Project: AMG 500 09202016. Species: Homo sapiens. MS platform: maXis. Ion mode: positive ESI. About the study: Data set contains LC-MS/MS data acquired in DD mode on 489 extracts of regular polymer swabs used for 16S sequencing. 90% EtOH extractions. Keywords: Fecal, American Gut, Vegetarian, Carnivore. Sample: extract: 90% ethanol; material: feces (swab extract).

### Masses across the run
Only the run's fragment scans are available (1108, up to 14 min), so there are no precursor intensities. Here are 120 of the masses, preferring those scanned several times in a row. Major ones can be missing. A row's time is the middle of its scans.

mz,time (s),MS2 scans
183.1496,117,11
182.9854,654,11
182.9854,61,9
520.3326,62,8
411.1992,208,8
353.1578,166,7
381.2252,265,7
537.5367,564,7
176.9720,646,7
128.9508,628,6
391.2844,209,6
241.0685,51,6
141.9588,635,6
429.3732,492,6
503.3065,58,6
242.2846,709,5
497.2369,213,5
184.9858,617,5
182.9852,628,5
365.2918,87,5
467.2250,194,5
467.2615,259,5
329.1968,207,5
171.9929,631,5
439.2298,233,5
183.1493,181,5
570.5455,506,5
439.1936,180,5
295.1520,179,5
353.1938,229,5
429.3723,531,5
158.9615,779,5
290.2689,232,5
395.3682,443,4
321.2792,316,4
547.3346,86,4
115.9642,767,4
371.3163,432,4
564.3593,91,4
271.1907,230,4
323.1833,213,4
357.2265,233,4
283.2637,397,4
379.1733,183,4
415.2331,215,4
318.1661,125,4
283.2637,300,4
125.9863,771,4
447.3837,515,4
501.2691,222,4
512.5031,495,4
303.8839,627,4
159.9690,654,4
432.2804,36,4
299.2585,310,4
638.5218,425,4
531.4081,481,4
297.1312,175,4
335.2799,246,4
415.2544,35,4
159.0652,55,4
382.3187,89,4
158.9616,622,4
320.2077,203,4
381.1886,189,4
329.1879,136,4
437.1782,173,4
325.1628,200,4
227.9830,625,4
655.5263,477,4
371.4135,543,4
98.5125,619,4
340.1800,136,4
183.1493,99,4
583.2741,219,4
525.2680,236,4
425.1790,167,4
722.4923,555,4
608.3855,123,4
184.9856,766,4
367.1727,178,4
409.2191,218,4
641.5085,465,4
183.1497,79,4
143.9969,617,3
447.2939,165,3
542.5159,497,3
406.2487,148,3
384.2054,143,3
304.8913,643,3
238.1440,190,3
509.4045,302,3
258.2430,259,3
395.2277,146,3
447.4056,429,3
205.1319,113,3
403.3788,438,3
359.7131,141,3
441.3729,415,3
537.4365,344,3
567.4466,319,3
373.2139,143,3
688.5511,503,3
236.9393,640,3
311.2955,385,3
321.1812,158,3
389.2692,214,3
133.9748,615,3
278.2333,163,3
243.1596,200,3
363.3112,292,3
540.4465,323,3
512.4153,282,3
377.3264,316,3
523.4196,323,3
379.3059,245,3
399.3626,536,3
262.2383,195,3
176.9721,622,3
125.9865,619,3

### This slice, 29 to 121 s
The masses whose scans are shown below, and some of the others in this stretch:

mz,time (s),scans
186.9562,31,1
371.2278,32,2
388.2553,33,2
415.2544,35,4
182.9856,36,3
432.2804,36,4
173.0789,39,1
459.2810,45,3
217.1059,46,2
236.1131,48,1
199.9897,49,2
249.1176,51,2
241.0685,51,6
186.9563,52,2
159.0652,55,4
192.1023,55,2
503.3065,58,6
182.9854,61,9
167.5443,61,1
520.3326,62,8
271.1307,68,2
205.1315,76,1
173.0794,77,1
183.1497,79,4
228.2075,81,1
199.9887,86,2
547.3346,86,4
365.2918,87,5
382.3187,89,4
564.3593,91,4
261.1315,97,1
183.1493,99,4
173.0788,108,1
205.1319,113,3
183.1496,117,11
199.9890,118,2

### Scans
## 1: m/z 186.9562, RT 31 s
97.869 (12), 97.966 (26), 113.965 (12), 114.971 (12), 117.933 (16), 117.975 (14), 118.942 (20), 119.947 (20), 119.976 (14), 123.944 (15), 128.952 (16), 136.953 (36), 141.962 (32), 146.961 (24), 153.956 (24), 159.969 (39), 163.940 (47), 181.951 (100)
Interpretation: Likely inorganic or metal-containing ion.

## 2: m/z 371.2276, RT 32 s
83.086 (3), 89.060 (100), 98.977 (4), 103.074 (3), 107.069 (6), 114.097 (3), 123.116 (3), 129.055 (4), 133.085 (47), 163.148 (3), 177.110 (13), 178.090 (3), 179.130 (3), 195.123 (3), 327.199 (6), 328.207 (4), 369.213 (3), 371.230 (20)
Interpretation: Best ion formula, uncertain: C16H35O9+. This scan alone may not settle the call.
Annotated peaks: 89.060 C4H9O2+; 327.199 C14H31O8+ (C2H4O lost); 371.230 C16H35O9+ (precursor)

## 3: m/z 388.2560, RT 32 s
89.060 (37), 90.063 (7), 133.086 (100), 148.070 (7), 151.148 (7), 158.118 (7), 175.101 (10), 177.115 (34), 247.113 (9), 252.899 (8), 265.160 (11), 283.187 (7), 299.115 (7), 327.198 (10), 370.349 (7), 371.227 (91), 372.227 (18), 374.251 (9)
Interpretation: Composition C16H38NO9+; not identified further. This scan alone may not settle the call.
Annotated peaks: 89.060 C4H9O2+; 133.086 C6H13O3+; 151.148 C11H19+; 158.118 C8H16NO2+; 177.115 C11H15NO+•; 371.227 C16H35O9+ (NH3 lost)

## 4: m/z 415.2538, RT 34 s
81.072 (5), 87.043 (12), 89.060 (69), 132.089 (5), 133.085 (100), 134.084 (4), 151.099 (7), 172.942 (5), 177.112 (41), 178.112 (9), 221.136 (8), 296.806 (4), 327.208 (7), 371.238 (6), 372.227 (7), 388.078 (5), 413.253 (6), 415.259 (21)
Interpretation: [M+H]+ of C18H38O10, probably Nonaethylene glycol, OCCOCCOCCOCCOCCOCCOCCOCCOCCO. This scan alone may not settle the call.
Chance of each structure for C18H38O10 [M+H]+: Nonaethylene glycol, OCCOCCOCCOCCOCCOCCOCCOCCOCCO (90%); something else (10%)
Annotated peaks: 87.043 C4H7O2+; 89.060 C4H9O2+ from *CCOCCO; 133.085 C6H13O3+ from *CCOCCOCCO; 177.112 C8H17O4+ from *CCOCCOCCOCCO

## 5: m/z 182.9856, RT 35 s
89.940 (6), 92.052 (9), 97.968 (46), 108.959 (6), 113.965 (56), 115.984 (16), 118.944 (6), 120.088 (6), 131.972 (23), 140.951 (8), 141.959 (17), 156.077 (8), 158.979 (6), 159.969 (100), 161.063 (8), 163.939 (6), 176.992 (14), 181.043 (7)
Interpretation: Likely inorganic or metal-containing ion.

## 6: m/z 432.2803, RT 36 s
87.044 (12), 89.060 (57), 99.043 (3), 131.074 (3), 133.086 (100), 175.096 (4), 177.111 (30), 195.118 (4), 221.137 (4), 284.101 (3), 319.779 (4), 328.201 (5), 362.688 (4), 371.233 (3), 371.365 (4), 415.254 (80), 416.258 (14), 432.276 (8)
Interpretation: Appears at about the same time as scan 4, and together they fit one molecule, C18H38O10, as [M+H]+ there and [M+NH4]+ here. [M+NH4]+ of C18H38O10, probably Nonaethylene glycol, OCCOCCOCCOCCOCCOCCOCCOCCOCCO.
Chance of each structure for C18H38O10 [M+NH4]+: Nonaethylene glycol, OCCOCCOCCOCCOCCOCCOCCOCCOCCO (84%); something else (16%)
Annotated peaks: 87.044 C4H7O2+; 89.060 C4H9O2+ from *CCOCCO; 133.086 C6H13O3+ from *CCOCCOCCO; 175.096 C8H15O4+; 221.137 C10H21O5+ from *CCOCCOCCOCCOCCO; 415.254 C18H39O10+ (NH3 lost); 432.276 C18H42NO10+ (precursor)

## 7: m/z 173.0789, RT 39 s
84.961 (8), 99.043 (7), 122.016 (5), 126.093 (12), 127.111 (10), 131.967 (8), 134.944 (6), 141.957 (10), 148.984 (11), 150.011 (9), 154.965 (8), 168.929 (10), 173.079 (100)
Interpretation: Best ion formula, uncertain: C6H14NaO4+. This ion alone may not settle the call.

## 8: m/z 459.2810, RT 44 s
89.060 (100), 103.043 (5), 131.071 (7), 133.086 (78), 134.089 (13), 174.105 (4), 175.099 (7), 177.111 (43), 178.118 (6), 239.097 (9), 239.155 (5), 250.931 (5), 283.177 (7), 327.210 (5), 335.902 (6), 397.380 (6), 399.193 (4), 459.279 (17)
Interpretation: Tentatively decaethylene glycol, OCCOCCOCCOCCOCCOCCOCCOCCOCCOCCO (C20H42O11, [M+H]+). Likely class: Organooxygen compounds. This scan alone may not settle the call.
Chance of each structure for C20H42O11 [M+H]+: decaethylene glycol, OCCOCCOCCOCCOCCOCCOCCOCCOCCOCCO (61%); something else (39%)
Annotated peaks: 89.060 C4H9O2+; 131.071 C6H11O3+; 133.086 C6H13O3+; 177.111 C8H17O4+; 283.177 C12H27O7+; 459.279 C20H43O11+ (precursor)

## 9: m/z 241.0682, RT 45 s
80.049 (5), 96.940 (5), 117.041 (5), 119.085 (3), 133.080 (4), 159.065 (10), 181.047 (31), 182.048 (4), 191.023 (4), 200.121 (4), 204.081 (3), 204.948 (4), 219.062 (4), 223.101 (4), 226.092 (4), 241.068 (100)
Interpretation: [M+Na]+ of C9H14O6; a weak lead is triacetin, CC(=O)OCC(COC(C)=O)OC(C)=O or something close to it.

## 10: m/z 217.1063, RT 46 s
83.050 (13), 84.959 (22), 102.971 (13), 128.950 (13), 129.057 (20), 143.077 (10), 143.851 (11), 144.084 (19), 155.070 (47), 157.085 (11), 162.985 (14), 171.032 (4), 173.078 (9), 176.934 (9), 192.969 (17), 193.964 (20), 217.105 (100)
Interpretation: Best ion formula, uncertain: C10H17O5+. This scan alone may not settle the call.

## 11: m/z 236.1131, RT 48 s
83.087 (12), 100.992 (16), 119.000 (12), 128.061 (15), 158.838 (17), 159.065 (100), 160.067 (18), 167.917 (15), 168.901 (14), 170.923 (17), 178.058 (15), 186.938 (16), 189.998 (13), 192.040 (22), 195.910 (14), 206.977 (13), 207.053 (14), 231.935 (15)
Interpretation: Elutes with scan 9, and the two masses fit one molecule, C9H14O6, as [M+Na]+ there and [M+NH4]+ here. The ion is then C9H18NO6+.

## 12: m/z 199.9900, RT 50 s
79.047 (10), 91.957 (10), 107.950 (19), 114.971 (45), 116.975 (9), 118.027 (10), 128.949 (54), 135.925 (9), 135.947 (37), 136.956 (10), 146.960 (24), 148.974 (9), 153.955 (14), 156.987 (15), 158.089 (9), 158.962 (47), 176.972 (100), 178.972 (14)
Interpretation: Likely inorganic or metal-containing ion.

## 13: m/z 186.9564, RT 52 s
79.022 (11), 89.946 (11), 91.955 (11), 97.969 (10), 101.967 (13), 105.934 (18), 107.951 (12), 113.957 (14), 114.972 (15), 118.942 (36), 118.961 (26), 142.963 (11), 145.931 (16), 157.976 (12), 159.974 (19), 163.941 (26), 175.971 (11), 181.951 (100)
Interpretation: Likely inorganic or metal-containing ion. This scan alone may not settle the call.

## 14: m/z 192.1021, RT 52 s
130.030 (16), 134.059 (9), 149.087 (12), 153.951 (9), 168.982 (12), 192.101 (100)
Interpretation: Best ion formula, uncertain: C11H14NO2+.

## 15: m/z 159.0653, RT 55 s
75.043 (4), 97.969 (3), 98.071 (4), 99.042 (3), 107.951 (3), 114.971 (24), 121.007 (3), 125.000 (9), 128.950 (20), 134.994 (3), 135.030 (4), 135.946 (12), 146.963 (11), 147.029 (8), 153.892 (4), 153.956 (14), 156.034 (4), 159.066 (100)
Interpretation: Best ion formula, uncertain: C7H11O4+. The call may need more than this one scan.

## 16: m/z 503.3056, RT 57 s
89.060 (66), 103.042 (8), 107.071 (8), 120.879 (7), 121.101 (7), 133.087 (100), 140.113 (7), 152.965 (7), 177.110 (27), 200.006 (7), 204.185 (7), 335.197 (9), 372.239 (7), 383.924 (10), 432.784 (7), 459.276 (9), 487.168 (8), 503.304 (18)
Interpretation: [M+H]+ of C22H46O12, probably undecaethylene glycol, OCCOCCOCCOCCOCCOCCOCCOCCOCCOCCOCCO. Likely class: Organooxygen compounds.
Chance of each structure for C22H46O12 [M+H]+: undecaethylene glycol, OCCOCCOCCOCCOCCOCCOCCOCCOCCOCCOCCO (83%); something else (17%)
Annotated peaks: 89.060 C4H9O2+ from *CCOCCO; 121.101 C9H13+; 133.087 C6H13O3+ from *CCOCCOCCO; 503.304 C22H47O12+ (precursor)

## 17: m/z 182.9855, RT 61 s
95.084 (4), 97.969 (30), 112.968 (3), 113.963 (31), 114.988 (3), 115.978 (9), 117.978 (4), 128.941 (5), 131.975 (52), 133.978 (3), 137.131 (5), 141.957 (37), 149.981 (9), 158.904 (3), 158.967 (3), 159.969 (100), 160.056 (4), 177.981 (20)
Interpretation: Likely inorganic or metal-containing ion.

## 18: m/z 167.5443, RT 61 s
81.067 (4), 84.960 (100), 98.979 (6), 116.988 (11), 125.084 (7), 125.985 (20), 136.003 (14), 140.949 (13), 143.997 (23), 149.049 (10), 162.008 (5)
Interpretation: Likely inorganic or metal-containing ion. This scan alone may not settle the call.

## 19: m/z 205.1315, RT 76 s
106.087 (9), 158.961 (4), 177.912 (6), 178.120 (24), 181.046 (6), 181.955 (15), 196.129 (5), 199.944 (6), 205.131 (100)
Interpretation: Composition C10H18N2NaO+; not identified further. This scan alone may not settle the call.

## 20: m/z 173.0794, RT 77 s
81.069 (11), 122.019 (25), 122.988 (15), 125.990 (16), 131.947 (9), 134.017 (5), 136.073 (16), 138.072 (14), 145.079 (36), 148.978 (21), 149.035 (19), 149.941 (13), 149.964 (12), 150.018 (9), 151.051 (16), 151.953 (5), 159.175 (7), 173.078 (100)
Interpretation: Low-mass fragments fit 81.069 C6H9+. Formula: undetermined. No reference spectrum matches.

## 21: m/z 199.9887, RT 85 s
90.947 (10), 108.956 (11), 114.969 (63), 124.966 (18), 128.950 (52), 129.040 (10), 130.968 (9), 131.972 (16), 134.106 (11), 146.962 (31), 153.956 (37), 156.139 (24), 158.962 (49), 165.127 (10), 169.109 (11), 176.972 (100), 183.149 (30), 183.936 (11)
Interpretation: Likely inorganic or metal-containing ion.

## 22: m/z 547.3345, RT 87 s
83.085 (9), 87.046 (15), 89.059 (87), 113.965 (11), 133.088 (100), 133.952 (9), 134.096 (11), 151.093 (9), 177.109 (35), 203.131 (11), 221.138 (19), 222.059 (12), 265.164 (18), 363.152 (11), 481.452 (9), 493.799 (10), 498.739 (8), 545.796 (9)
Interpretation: Composition C24H51O13+; not identified further. Some main peaks are unassigned, so the spectrum may be mixed.

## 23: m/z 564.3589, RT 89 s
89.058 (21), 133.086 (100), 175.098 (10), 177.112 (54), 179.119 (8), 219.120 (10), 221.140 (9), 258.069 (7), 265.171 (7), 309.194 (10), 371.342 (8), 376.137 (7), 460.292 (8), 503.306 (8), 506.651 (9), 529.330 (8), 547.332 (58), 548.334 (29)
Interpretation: [M+NH4]+ of C24H50O13, probably dodecaethylene glycol, OCCOCCOCCOCCOCCOCCOCCOCCOCCOCCOCCOCCO.
Chance of each structure for C24H50O13 [M+NH4]+: dodecaethylene glycol, OCCOCCOCCOCCOCCOCCOCCOCCOCCOCCOCCOCCO (82%); OCCOCCOCCOCCOCCOCCCCOCCOCCOCCOCCOCCOO (4%); COC(COCCOCCOCCOCCOCCOCCOCCOCCOCCOCCO)OC (3%); something else (11%)
Annotated peaks: 133.086 C6H13O3+ from *CCOCCOCCO; 177.112 C8H17O4+ from *CCOCCOCCOCCO; 460.292 C23H42NO8+; 503.306 C22H47O12+ from *OCCOCCOCCOCCOCCOCCOCCOCCOCCOCCOCCO; 547.332 C24H51O13+ (NH3 lost)

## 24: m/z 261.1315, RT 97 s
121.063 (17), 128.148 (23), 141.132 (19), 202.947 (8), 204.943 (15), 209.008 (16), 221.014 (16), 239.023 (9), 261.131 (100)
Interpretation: Best ion formula, uncertain: C10H22NaO6+. This ion alone may not settle the call.

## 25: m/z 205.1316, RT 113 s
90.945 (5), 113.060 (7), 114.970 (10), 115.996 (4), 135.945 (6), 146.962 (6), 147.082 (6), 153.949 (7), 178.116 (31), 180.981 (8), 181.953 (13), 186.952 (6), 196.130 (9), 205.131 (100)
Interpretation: Composition C10H18N2NaO+; not identified further. This scan alone may not settle the call.

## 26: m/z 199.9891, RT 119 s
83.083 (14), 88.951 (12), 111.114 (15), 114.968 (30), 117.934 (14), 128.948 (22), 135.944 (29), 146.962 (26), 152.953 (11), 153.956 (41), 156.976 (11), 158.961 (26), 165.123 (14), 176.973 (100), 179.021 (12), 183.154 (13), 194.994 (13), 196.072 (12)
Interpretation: Likely inorganic or metal-containing ion. This scan alone may not settle the call.

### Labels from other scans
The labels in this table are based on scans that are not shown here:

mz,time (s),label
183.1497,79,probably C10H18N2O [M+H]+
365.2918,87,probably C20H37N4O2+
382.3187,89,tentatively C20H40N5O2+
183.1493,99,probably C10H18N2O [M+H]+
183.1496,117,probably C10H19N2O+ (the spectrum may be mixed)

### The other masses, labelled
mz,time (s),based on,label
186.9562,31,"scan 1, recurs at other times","probably an inorganic or metal-containing ion (perhaps background, or a peak's tail)"
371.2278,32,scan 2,tentatively C16H35O9+
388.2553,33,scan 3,probably C16H38NO9+
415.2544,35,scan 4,"likely Nonaethylene glycol, C18H38O10 [M+H]+, usually a lab contaminant"
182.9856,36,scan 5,probably an inorganic or metal-containing ion
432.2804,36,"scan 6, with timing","probably [M+NH4]+ of the molecule that gives 415.2544 (likely Nonaethylene glycol), usually a lab contaminant"
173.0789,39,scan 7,tentatively C6H14NaO4+
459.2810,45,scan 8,"tentatively decaethylene glycol, C20H42O11 [M+H]+, usually a lab contaminant"
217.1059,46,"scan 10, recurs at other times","tentatively C10H17O5+ (perhaps background, or a peak's tail)"
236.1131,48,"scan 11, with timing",probably [M+NH4]+ of the molecule that gives 241.0685 (tentatively triacetin or an isomer)
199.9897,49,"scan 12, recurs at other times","probably an inorganic or metal-containing ion (perhaps background, or a peak's tail)"
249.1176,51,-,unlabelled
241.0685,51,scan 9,"tentatively triacetin or an isomer, C9H14O6 [M+Na]+"
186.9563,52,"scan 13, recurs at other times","probably an inorganic or metal-containing ion (perhaps background, or a peak's tail)"
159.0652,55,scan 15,tentatively C7H11O4+
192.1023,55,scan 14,tentatively C11H14NO2+
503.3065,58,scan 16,"likely undecaethylene glycol, C22H46O12 [M+H]+, usually a lab contaminant"
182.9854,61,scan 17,probably an inorganic or metal-containing ion
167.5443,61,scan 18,probably an inorganic or metal-containing ion
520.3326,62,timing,"probably [M+NH4]+ of the molecule that gives 503.3065 (likely undecaethylene glycol), usually a lab contaminant"
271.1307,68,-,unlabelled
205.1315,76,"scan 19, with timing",probably [M+Na]+ of the molecule that gives 183.1497 (C10H18N2O)
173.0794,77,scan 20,unlabelled
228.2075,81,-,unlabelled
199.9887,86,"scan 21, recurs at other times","probably an inorganic or metal-containing ion (perhaps background, or a peak's tail)"
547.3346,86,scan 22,probably C24H51O13+ (the spectrum may be mixed)
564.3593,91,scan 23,"likely dodecaethylene glycol, C24H50O13 [M+NH4]+, usually a lab contaminant"
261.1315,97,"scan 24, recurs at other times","tentatively C10H22NaO6+ (perhaps background, or a peak's tail)"
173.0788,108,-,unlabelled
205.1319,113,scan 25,probably C10H18N2NaO+
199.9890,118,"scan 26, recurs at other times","probably an inorganic or metal-containing ion (perhaps background, or a peak's tail)"

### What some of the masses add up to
- At 35 s, 2 masses probably come from one molecule, likely Nonaethylene glycol (C18H38O10), usually a lab contaminant: 415.2544 [M+H]+ and 432.2804 [M+NH4]+.
- At 51 s, 2 masses probably come from one molecule, tentatively triacetin or an isomer (C9H14O6): 241.0685 [M+Na]+ and 236.1131 [M+NH4]+.
- At 58 s, 2 masses probably come from one molecule, likely undecaethylene glycol (C22H46O12), usually a lab contaminant: 503.3065 [M+H]+ and 520.3326 [M+NH4]+.
- At 79 s, 2 masses probably come from one molecule, C10H18N2O: 183.1497 [M+H]+ and 205.1315 [M+Na]+.